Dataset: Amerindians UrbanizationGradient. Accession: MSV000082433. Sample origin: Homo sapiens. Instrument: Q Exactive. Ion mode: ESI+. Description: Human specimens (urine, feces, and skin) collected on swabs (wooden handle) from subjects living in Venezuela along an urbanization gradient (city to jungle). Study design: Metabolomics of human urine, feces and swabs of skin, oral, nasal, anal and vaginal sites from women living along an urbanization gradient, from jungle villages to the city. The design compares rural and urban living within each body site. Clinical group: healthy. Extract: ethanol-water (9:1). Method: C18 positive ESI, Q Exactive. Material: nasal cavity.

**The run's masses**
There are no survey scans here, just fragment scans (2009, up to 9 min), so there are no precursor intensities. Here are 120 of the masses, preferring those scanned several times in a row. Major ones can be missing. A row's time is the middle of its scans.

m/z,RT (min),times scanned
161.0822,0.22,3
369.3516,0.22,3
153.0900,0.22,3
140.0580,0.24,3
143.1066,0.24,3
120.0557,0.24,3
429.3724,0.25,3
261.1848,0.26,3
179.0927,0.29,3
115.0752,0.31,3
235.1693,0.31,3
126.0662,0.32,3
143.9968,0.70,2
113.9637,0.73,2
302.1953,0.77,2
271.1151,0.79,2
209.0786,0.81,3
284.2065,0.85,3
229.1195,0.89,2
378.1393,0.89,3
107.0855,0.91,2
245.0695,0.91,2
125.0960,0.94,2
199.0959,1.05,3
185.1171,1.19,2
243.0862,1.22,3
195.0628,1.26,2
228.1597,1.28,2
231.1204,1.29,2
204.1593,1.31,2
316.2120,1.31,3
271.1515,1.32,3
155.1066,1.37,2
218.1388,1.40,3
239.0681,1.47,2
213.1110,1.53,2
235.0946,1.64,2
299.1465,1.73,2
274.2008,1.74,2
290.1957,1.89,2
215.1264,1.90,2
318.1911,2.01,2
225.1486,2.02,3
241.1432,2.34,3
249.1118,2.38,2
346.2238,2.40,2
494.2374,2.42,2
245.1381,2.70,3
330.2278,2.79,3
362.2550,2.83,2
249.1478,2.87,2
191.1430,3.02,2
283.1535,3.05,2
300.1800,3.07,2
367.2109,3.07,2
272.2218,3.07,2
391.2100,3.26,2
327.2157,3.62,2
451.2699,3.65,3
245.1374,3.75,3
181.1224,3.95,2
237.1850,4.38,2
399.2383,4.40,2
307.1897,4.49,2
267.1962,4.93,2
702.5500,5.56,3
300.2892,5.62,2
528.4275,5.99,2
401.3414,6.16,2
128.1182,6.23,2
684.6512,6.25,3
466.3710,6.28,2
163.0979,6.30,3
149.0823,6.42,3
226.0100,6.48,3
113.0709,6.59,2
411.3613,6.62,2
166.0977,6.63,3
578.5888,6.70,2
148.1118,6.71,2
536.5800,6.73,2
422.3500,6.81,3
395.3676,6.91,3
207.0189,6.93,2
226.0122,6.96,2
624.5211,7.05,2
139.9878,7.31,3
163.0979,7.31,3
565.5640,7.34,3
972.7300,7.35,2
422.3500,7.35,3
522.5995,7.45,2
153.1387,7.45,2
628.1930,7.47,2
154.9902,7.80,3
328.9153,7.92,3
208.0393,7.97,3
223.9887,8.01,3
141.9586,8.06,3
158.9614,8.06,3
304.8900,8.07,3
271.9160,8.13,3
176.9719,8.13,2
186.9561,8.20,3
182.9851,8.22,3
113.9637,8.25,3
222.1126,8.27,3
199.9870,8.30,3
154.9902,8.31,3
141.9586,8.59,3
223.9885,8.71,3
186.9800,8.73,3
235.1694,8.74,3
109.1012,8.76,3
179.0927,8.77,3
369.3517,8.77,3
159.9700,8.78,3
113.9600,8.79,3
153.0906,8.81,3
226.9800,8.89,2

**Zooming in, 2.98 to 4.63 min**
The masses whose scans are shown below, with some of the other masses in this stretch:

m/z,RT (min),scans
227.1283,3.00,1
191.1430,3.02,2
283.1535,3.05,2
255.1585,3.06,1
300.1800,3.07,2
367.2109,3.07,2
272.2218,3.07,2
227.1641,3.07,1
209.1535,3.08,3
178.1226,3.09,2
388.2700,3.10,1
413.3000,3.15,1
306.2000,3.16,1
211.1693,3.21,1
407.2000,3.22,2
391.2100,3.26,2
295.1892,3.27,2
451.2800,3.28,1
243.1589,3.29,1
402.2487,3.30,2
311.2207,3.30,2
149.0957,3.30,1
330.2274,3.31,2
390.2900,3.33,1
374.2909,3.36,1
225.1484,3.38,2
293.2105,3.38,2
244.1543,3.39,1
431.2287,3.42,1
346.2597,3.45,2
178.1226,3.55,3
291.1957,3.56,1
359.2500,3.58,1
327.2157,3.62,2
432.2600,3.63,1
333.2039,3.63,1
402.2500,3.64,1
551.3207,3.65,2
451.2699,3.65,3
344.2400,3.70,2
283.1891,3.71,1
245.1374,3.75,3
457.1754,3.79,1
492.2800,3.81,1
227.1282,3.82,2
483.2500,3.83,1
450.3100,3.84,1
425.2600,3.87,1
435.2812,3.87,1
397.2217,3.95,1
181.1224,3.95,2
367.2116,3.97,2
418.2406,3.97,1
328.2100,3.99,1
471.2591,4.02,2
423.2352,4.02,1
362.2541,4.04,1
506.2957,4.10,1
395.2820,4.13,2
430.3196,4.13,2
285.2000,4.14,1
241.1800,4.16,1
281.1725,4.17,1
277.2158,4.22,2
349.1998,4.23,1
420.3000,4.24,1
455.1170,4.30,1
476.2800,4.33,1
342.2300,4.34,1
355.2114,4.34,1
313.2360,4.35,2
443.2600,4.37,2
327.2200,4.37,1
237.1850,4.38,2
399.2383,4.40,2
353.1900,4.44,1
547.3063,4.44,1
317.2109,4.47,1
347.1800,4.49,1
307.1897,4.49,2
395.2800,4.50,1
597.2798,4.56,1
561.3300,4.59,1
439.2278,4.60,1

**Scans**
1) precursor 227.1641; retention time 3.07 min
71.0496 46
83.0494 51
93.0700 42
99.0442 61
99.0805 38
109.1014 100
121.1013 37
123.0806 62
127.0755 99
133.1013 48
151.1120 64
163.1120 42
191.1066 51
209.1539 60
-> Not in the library, but it fragments like 7-methylidene-10-oxo-4-propan-2-ylundec-5-enoic acid (C=C(C=CC(CCC(=O)O)C(C)C)CCC(C)=O) offset by -26.0157 = -C2H2. 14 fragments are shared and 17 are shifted. Ion C13H23O3+, neutral C13H22O3. The formula is firmer than the structure.
Peak assignments:
m/z 209.1539 C13H21O2+ (H2O lost)
m/z 163.1120 C11H15O+
m/z 151.1120 C10H15O+ (C3H8O2 lost)
m/z 127.0755 C7H11O2+
m/z 109.1014 C8H13+
m/z 99.0442 C5H7O2+
m/z 93.0700 C7H9+
m/z 83.0494 C5H7O+
m/z 71.0496 C4H7O+

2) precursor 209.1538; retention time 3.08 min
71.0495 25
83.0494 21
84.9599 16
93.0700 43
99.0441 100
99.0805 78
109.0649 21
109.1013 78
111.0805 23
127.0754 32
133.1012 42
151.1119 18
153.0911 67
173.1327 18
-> The ion is C13H21O2+. Estimated probability 1.00.
Peak assignments:
m/z 173.1327 C13H17+ (2 H2O lost)
m/z 153.0911 C9H13O2+ (C4H8 lost)
m/z 151.1119 C10H15O+ (C3H6O lost)
m/z 127.0754 C7H11O2+ (C6H10 lost)
m/z 111.0805 C7H11O+ (C6H10O lost)
m/z 109.1013 C8H13+
m/z 109.0649 C7H9O+
m/z 99.0805 C6H11O+
m/z 99.0441 C5H7O2+
m/z 93.0700 C7H9+
m/z 83.0494 C5H7O+
m/z 71.0495 C4H7O+

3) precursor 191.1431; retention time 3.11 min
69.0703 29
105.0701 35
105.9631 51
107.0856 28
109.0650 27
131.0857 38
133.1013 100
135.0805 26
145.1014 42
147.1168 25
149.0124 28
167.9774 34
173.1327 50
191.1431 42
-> The ion is C13H19O+. Estimated probability 0.99.
Peak assignments:
m/z 191.1431 precursor
m/z 173.1327 C13H17+ (H2O lost)
m/z 147.1168 C11H15+ (C2H4O lost)
m/z 145.1014 C11H13+ (C2H6O lost)
m/z 135.0805 C9H11O+ (C4H8 lost)
m/z 131.0857 C10H11+ (C3H8O lost)
m/z 109.0650 C7H9O+ (C6H10 lost)
m/z 107.0856 C8H11+ (C5H8O lost)
m/z 105.0701 C8H9+ (C5H10O lost)
m/z 69.0703 C5H9+

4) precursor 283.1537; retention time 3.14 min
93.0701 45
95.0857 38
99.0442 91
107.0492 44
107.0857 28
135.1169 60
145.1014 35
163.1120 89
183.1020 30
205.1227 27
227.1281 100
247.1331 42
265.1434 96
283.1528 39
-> Likely formula C15H22O5 ([M+H]+, ion C15H23O5+). Estimated probability 0.90.
Peak assignments:
m/z 283.1528 precursor
m/z 265.1434 C15H21O4+ (H2O lost)
m/z 247.1331 C15H19O3+ (2 H2O lost)
m/z 227.1281 C12H19O4+ (C3H4O lost)
m/z 205.1227 C13H17O2+ (C2H6O3 lost)
m/z 183.1020 C10H15O3+
m/z 163.1120 C11H15O+
m/z 145.1014 C11H13+
m/z 135.1169 C10H15+
m/z 107.0857 C8H11+
m/z 107.0492 C7H7O+
m/z 99.0442 C5H7O2+
m/z 95.0857 C7H11+
m/z 93.0701 C7H9+

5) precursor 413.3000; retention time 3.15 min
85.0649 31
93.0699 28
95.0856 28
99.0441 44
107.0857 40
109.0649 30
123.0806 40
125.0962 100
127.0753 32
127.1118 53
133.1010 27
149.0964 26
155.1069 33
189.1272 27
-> Low-mass fragments fit 155.1069 C9H15O2+, 149.0964 C10H13O+, 109.0649 C7H9O+, 107.0857 C8H11+, 99.0441 C5H7O2+, 95.0856 C7H11+, 93.0699 C7H9+, 85.0649 C5H9O+. Ranked ion formulas (unconfirmed): C22H41N2O5+ 0.33.

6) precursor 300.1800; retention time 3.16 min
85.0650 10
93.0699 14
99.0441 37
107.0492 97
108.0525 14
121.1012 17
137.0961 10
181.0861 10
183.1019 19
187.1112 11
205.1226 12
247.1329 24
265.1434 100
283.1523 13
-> Appears at about the same time as scan 4, and together they fit one molecule, C15H22O5, as [M+H]+ there and [M+NH4]+ here. That would make the ion C15H26NO5+.
Peak assignments:
m/z 265.1434 C15H21O4+ (H2O + NH3 lost)
m/z 247.1329 C15H19O3+ (2 H2O + NH3 lost)
m/z 205.1226 C13H17O2+
m/z 187.1112 C13H15O+
m/z 183.1019 C10H15O3+
m/z 181.0861 C10H13O3+
m/z 137.0961 C9H13O+
m/z 107.0492 C7H7O+
m/z 99.0441 C5H7O2+
m/z 93.0699 C7H9+
m/z 85.0650 C5H9O+

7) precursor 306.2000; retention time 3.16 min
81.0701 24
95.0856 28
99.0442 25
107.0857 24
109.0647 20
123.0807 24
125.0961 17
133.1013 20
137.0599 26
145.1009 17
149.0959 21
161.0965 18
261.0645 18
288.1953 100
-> Low-mass fragments fit 145.1009 C11H13+, 107.0857 C8H11+, 99.0442 C5H7O2+, 95.0856 C7H11+, 81.0701 C6H9+.

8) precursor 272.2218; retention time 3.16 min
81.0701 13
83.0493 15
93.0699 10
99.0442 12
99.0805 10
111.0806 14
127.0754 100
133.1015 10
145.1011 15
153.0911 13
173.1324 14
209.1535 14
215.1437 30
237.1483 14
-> Likely formula C15H26O3 ([M+NH4]+, ion C15H30NO3+). Estimated probability 0.81.
Peak assignments:
m/z 209.1535 C13H21O2+
m/z 173.1324 C13H17+
m/z 145.1011 C11H13+
m/z 127.0754 C7H11O2+
m/z 111.0806 C7H11O+
m/z 99.0805 C6H11O+
m/z 99.0442 C5H7O2+
m/z 93.0699 C7H9+
m/z 83.0493 C5H7O+
m/z 81.0701 C6H9+

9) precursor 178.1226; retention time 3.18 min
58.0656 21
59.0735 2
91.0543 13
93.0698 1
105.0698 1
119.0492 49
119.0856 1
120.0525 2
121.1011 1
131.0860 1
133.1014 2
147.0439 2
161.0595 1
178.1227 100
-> The ion is C11H16NO+. Estimated probability 1.00.
Structure candidates for C11H16NO [M]+, most likely first:
(2-formylphenyl)methyl-trimethylazanium, C[N+](C)(C)Cc1ccccc1C=O, p=0.16
trimethyl(phenacyl)azanium, C[N+](C)(C)CC(=O)c1ccccc1, p=0.09
(3-formylphenyl)methyl-trimethylazanium, C[N+](C)(C)Cc1cccc(C=O)c1, p=0.06
not listed, p=0.69
Peak assignments:
m/z 178.1227 precursor
m/z 119.0492 C8H7O+ (C3H9N lost)
m/z 91.0543 C7H7+ (C4H9NO lost)
m/z 58.0656 C3H8N+

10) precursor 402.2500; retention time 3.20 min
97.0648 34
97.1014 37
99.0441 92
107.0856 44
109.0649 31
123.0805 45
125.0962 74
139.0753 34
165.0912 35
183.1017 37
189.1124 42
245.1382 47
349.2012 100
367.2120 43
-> Likely formula C20H32O7 ([M+NH4]+, ion C20H36NO7+). Estimated probability 0.96.
Peak assignments:
m/z 367.2120 C20H31O6+ (H2O + NH3 lost)
m/z 349.2012 C20H29O5+ (2 H2O + NH3 lost)
m/z 245.1382 C12H21O5+
m/z 189.1124 C9H17O4+
m/z 183.1017 C10H15O3+
m/z 165.0912 C10H13O2+
m/z 139.0753 C8H11O2+
m/z 109.0649 C7H9O+
m/z 107.0856 C8H11+
m/z 99.0441 C5H7O2+
m/z 97.1014 C7H13+
m/z 97.0648 C6H9O+

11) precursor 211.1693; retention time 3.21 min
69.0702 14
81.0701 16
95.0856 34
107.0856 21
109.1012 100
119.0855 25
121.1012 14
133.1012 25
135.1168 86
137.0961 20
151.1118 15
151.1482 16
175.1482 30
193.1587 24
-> The ion is C13H23O2+. Estimated probability 1.00.
Peak assignments:
m/z 193.1587 C13H21O+ (H2O lost)
m/z 175.1482 C13H19+ (2 H2O lost)
m/z 151.1482 C11H19+ (C2H4O2 lost)
m/z 151.1118 C10H15O+ (C3H8O lost)
m/z 137.0961 C9H13O+ (C4H10O lost)
m/z 135.1168 C10H15+ (C3H8O2 lost)
m/z 109.1012 C8H13+
m/z 107.0856 C8H11+
m/z 95.0856 C7H11+
m/z 81.0701 C6H9+
m/z 69.0702 C5H9+

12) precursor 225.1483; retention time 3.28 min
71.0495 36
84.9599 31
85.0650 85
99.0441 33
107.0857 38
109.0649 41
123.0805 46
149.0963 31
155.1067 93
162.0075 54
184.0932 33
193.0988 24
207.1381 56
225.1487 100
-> The ion is C13H21O3+. Estimated probability 1.00.
Peak assignments:
m/z 225.1487 precursor
m/z 207.1381 C13H19O2+ (H2O lost)
m/z 155.1067 C9H15O2+ (C4H6O lost)
m/z 149.0963 C10H13O+ (C3H8O2 lost)
m/z 109.0649 C7H9O+
m/z 107.0857 C8H11+
m/z 99.0441 C5H7O2+
m/z 85.0650 C5H9O+
m/z 71.0495 C4H7O+

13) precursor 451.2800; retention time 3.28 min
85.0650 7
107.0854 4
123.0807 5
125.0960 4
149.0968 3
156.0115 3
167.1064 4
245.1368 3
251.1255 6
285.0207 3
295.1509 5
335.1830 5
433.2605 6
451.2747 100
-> Low-mass fragments fit 149.0968 C10H13O+, 107.0854 C8H11+, 85.0650 C5H9O+.

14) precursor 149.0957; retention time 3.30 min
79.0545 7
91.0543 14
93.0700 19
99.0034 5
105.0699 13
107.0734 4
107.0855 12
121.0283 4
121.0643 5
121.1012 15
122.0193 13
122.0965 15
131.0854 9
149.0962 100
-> Neutral losses: H2O to 131.0854, C2H4 to 121.0643, C2H2O to 107.0855. Low-mass fragments fit 131.0854 C10H11+, 107.0855 C8H11+, 105.0699 C8H9+, 93.0700 C7H9+, 91.0543 C7H7+, 79.0545 C6H7+. Commonly read as 91.0543 (benzyl or tropylium), though other structures fit.

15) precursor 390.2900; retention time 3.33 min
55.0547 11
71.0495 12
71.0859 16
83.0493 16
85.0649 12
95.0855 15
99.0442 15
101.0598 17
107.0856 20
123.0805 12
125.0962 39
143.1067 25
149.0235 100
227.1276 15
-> Low-mass fragments fit 107.0856 C8H11+, 99.0442 C5H7O2+, 95.0855 C7H11+, 85.0649 C5H9O+, 83.0493 C5H7O+, 71.0859 C5H11+, 71.0495 C4H7O+, 55.0547 C4H7+.

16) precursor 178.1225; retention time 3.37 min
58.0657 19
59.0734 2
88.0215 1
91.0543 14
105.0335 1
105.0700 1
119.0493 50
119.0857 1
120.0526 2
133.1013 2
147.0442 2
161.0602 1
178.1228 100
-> The ion is C11H16NO+. Estimated probability 1.00.
Structure candidates for C11H16NO [M]+, most likely first:
(2-formylphenyl)methyl-trimethylazanium, C[N+](C)(C)Cc1ccccc1C=O, p=0.16
trimethyl(phenacyl)azanium, C[N+](C)(C)CC(=O)c1ccccc1, p=0.09
(3-formylphenyl)methyl-trimethylazanium, C[N+](C)(C)Cc1cccc(C=O)c1, p=0.06
not listed, p=0.69
Peak assignments:
m/z 178.1228 precursor
m/z 119.0493 C8H7O+ (C3H9N lost)
m/z 91.0543 C7H7+ (C4H9NO lost)
m/z 58.0657 C3H8N+

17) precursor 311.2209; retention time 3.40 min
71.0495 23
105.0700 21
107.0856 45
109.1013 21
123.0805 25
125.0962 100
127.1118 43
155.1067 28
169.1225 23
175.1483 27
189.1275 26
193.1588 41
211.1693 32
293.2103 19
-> The ion is C18H31O4+. Estimated probability 1.00.
Peak assignments:
m/z 293.2103 C18H29O3+ (H2O lost)
m/z 211.1693 C13H23O2+
m/z 193.1588 C13H21O+
m/z 175.1483 C13H19+
m/z 169.1225 C10H17O2+
m/z 155.1067 C9H15O2+
m/z 127.1118 C8H15O+
m/z 109.1013 C8H13+
m/z 107.0856 C8H11+
m/z 105.0700 C8H9+
m/z 71.0495 C4H7O+

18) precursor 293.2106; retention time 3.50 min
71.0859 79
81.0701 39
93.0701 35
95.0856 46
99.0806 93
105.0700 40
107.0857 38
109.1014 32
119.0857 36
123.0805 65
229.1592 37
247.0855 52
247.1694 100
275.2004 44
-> The ion is C18H29O3+. Estimated probability 1.00.
Peak assignments:
m/z 275.2004 C18H27O2+ (H2O lost)
m/z 247.1694 C16H23O2+ (C2H6O lost)
m/z 229.1592 C16H21O+
m/z 119.0857 C9H11+
m/z 109.1014 C8H13+
m/z 107.0857 C8H11+
m/z 105.0700 C8H9+
m/z 99.0806 C6H11O+
m/z 95.0856 C7H11+
m/z 93.0701 C7H9+
m/z 81.0701 C6H9+
m/z 71.0859 C5H11+

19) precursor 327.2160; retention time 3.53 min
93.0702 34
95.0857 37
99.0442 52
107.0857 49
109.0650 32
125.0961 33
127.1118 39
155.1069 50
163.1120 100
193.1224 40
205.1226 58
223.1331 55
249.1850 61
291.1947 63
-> The ion is C18H31O5+. Estimated probability 0.99.
Peak assignments:
m/z 291.1947 C18H27O3+ (2 H2O lost)
m/z 249.1850 C16H25O2+ (C2H6O3 lost)
m/z 223.1331 C13H19O3+
m/z 193.1224 C12H17O2+
m/z 163.1120 C11H15O+
m/z 155.1069 C9H15O2+
m/z 127.1118 C8H15O+
m/z 109.0650 C7H9O+
m/z 107.0857 C8H11+
m/z 99.0442 C5H7O2+
m/z 95.0857 C7H11+
m/z 93.0702 C7H9+

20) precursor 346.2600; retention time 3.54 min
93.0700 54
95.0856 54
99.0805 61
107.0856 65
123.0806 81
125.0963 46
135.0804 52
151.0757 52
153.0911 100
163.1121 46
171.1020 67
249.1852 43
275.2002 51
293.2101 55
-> Likely formula C18H32O5 ([M+NH4]+, ion C18H36NO5+). Estimated probability 0.98.
Peak assignments:
m/z 293.2101 C18H29O3+ (2 H2O + NH3 lost)
m/z 275.2002 C18H27O2+
m/z 249.1852 C16H25O2+
m/z 171.1020 C9H15O3+
m/z 163.1121 C11H15O+
m/z 153.0911 C9H13O2+
m/z 151.0757 C9H11O2+
m/z 135.0804 C9H11O+
m/z 107.0856 C8H11+
m/z 99.0805 C6H11O+
m/z 95.0856 C7H11+
m/z 93.0700 C7H9+

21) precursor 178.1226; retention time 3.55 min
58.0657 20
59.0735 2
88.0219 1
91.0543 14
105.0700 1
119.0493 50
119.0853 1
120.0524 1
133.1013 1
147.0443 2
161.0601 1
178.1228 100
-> The ion is C11H16NO+. Estimated probability 1.00.
Structure candidates for C11H16NO [M]+, most likely first:
(2-formylphenyl)methyl-trimethylazanium, C[N+](C)(C)Cc1ccccc1C=O, p=0.16
trimethyl(phenacyl)azanium, C[N+](C)(C)CC(=O)c1ccccc1, p=0.09
(3-formylphenyl)methyl-trimethylazanium, C[N+](C)(C)Cc1cccc(C=O)c1, p=0.06
not listed, p=0.69
Peak assignments:
m/z 178.1228 precursor
m/z 119.0493 C8H7O+ (C3H9N lost)
m/z 91.0543 C7H7+ (C4H9NO lost)
m/z 58.0657 C3H8N+

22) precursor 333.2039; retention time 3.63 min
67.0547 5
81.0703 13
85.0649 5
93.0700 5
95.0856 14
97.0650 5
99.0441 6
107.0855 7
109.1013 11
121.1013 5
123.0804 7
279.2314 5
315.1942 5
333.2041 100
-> Neutral losses: H2O to 315.1942. Low-mass fragments fit 109.1013 C8H13+, 107.0855 C8H11+, 99.0441 C5H7O2+, 97.0650 C6H9O+, 95.0856 C7H11+, 93.0700 C7H9+, 85.0649 C5H9O+, 81.0703 C6H9+, 67.0547 C5H7+. Ranked ion formulas (unconfirmed): C18H30NaO4+ 0.39.

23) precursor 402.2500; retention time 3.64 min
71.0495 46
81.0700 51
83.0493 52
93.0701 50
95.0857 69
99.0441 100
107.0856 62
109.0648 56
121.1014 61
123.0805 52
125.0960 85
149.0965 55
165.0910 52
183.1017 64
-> Likely formula C20H32O7 ([M+NH4]+, ion C20H36NO7+). Estimated probability 0.94.
Peak assignments:
m/z 183.1017 C10H15O3+
m/z 165.0910 C10H13O2+
m/z 149.0965 C10H13O+
m/z 109.0648 C7H9O+
m/z 107.0856 C8H11+
m/z 99.0441 C5H7O2+
m/z 95.0857 C7H11+
m/z 93.0701 C7H9+
m/z 83.0493 C5H7O+
m/z 81.0700 C6H9+
m/z 71.0495 C4H7O+

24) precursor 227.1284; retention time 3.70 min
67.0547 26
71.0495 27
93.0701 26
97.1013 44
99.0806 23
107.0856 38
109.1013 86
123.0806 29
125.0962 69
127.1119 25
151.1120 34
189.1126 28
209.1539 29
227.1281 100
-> The ion is C12H19O4+. Estimated probability 0.99.
Peak assignments:
m/z 227.1281 precursor
m/z 189.1126 C9H17O4+ (C3H2 lost)
m/z 151.1120 C10H15O+ (C2H4O3 lost)
m/z 127.1119 C8H15O+
m/z 109.1013 C8H13+
m/z 107.0856 C8H11+
m/z 99.0806 C6H11O+
m/z 97.1013 C7H13+
m/z 93.0701 C7H9+
m/z 71.0495 C4H7O+
m/z 67.0547 C5H7+

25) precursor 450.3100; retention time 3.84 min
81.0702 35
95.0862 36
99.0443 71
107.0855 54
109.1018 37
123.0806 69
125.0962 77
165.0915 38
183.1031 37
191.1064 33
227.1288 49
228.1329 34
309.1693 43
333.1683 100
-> Low-mass fragments fit 109.1018 C8H13+, 107.0855 C8H11+, 99.0443 C5H7O2+, 95.0862 C7H11+, 81.0702 C6H9+.

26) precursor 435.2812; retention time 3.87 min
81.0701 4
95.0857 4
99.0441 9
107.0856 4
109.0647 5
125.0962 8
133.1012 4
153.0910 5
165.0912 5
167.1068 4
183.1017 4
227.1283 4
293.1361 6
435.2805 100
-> Low-mass fragments fit 107.0856 C8H11+, 95.0857 C7H11+, 81.0701 C6H9+. Ranked ion formulas (unconfirmed): C19H39N4O7+ 0.31.

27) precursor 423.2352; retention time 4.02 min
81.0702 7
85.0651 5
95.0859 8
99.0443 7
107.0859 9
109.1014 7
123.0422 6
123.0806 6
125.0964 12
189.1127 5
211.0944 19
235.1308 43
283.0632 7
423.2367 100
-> Likely formula C21H36O7 ([M+Na]+, ion C21H36NaO7+). Estimated probability 0.89.
Peak assignments:
m/z 423.2367 precursor
m/z 235.1308 C12H20NaO3+
m/z 211.0944 C9H16NaO4+
m/z 189.1127 C9H17O4+
m/z 123.0422 C5H8NaO2+
m/z 109.1014 C8H13+
m/z 107.0859 C8H11+
m/z 99.0443 C5H7O2+
m/z 95.0859 C7H11+
m/z 85.0651 C5H9O+
m/z 81.0702 C6H9+

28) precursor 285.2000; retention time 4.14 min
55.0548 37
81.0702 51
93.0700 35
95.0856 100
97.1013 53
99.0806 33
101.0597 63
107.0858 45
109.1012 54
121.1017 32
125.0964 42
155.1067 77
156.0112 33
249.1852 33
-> Low-mass fragments fit 109.1012 C8H13+, 107.0858 C8H11+, 99.0806 C6H11O+, 97.1013 C7H13+, 95.0856 C7H11+, 93.0700 C7H9+, 81.0702 C6H9+, 55.0548 C4H7+.

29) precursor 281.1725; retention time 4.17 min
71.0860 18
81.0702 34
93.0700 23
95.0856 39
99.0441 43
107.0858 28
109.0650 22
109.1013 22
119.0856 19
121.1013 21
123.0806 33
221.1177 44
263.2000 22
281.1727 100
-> Likely formula C14H26O4 ([M+Na]+, ion C14H26NaO4+). This scan alone may not settle the call. Estimated probability 0.70.
Structure candidates for C14H26O4 [M+Na]+, most likely first:
Tetradecanedioic acid, O=C(O)CCCCCCCCCCCCC(=O)O, p=0.14
not listed, p=0.86
Peak assignments:
m/z 281.1727 precursor
m/z 119.0856 C9H11+
m/z 109.1013 C8H13+
m/z 109.0650 C7H9O+
m/z 107.0858 C8H11+
m/z 99.0441 C5H7O2+
m/z 95.0856 C7H11+
m/z 93.0700 C7H9+
m/z 81.0702 C6H9+
m/z 71.0860 C5H11+

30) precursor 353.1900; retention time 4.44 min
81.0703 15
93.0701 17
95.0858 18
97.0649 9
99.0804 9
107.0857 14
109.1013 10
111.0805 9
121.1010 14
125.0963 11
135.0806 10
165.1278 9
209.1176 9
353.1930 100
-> Low-mass fragments fit 165.1278 C11H17O+, 135.0806 C9H11O+, 111.0805 C7H11O+, 109.1013 C8H13+, 107.0857 C8H11+, 97.0649 C6H9O+, 95.0858 C7H11+, 93.0701 C7H9+, 81.0703 C6H9+. Ranked ion formulas (unconfirmed): C14H29N2O8+ 0.13.

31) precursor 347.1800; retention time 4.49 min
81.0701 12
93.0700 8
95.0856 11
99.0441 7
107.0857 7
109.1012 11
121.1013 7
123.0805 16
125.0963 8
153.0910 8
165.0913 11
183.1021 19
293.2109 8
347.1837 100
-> Ranked ion formulas (unconfirmed): C15H27N2O7+ 0.53; C17H32O3PS+ 0.09. Top candidate: [M+H]+ of C15H26N2O7. Assuming C15H27N2O7+: fragment formulas: 183.1021 C10H15O3+, 165.0913 C10H13O2+, 153.0910 C9H13O2+, 109.1012 C8H13+, 107.0857 C8H11+, 99.0441 C5H7O2+, 95.0856 C7H11+, 93.0700 C7H9+, 81.0701 C6H9+.

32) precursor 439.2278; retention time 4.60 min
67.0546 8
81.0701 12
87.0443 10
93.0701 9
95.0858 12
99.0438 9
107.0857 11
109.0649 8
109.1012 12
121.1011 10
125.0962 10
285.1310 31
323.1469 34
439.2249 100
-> Low-mass fragments fit 109.1012 C8H13+, 109.0649 C7H9O+, 107.0857 C8H11+, 95.0858 C7H11+, 93.0701 C7H9+, 87.0443 C4H7O2+, 81.0701 C6H9+, 67.0546 C5H7+. Ranked ion formulas (unconfirmed): C18H35N2O10+ 0.19.

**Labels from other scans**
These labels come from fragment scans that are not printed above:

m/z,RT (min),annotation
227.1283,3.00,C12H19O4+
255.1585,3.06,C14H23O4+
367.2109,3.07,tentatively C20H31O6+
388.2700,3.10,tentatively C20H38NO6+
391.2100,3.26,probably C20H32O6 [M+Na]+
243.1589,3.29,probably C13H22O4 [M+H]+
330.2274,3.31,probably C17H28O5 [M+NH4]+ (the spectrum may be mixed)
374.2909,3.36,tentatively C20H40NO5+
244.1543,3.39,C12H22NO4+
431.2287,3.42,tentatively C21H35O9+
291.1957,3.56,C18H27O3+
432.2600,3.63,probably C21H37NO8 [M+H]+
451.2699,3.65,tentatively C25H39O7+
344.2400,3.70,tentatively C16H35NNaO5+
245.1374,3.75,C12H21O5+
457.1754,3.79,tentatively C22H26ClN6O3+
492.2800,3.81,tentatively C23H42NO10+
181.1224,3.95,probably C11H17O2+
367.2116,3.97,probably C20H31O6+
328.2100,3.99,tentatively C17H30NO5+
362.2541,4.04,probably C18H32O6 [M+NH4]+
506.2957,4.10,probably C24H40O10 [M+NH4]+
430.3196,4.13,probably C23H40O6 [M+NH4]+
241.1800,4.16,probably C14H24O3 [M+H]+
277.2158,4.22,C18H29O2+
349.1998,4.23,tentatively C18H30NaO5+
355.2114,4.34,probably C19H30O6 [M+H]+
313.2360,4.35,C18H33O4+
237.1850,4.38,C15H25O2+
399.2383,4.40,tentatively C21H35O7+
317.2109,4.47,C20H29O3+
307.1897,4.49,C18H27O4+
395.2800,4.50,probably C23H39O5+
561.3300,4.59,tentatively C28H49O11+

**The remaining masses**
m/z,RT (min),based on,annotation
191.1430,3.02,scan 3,C13H19O+
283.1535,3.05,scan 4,probably C15H22O5 [M+H]+
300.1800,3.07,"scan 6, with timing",probably [M+NH4]+ of the molecule that gives 283.1535 (C15H22O5)
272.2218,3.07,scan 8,probably C15H26O3 [M+NH4]+
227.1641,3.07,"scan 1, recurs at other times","C13H23O3+ (perhaps background, or a peak's tail)"
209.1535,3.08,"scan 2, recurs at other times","C13H21O2+ (perhaps background, or a peak's tail)"
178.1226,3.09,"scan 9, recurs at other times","C11H16NO+ (perhaps background, or a peak's tail)"
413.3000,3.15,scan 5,unassigned
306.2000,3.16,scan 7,unassigned
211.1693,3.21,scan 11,C13H23O2+
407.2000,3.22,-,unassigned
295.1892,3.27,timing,probably [M+H-H2O]+ of the molecule that gives 330.2274 (C17H28O5)
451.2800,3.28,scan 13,unassigned
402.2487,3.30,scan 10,probably C20H32O7 [M+NH4]+
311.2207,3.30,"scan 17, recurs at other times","C18H31O4+ (perhaps background, or a peak's tail)"
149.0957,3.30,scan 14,unassigned
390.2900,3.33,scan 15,unassigned
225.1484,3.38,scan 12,C13H21O3+
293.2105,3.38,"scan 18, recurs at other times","C18H29O3+ (perhaps background, or a peak's tail)"
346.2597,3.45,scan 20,probably C18H32O5 [M+NH4]+
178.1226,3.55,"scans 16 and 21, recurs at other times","C11H16NO+ (perhaps background, or a peak's tail)"
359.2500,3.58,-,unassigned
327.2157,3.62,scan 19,C18H31O5+
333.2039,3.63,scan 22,unassigned
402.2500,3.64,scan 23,probably C20H32O7 [M+NH4]+
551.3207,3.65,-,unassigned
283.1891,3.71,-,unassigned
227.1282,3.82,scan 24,C12H19O4+
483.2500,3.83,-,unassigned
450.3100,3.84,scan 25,unassigned
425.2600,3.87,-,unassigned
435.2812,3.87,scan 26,unassigned
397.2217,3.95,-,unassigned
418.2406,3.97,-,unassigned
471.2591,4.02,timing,probably [M+H-H2O]+ of the molecule that gives 506.2957 (C24H40O10)
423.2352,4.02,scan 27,probably C21H36O7 [M+Na]+
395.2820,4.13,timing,probably [M+H-H2O]+ of the molecule that gives 430.3196 (C23H40O6)
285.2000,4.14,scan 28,unassigned
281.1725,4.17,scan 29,probably C14H26O4 [M+Na]+
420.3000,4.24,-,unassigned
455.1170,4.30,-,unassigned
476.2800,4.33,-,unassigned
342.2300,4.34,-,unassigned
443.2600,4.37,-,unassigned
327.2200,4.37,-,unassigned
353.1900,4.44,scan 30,unassigned
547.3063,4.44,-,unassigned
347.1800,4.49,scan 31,unassigned
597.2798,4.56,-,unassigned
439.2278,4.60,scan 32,unassigned

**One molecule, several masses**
- At 3.05 min, 2 masses probably come from one molecule, C15H22O5: 283.1535 [M+H]+ and 300.1800 [M+NH4]+.
- At 3.31 min, 2 masses probably come from one molecule, C17H28O5: 330.2274 [M+NH4]+ and 295.1892 [M+H-H2O]+.
- At 4.10 min, 2 masses probably come from one molecule, C24H40O10: 506.2957 [M+NH4]+ and 471.2591 [M+H-H2O]+.
- At 4.13 min, 2 masses probably come from one molecule, C23H40O6: 430.3196 [M+NH4]+ and 395.2820 [M+H-H2O]+.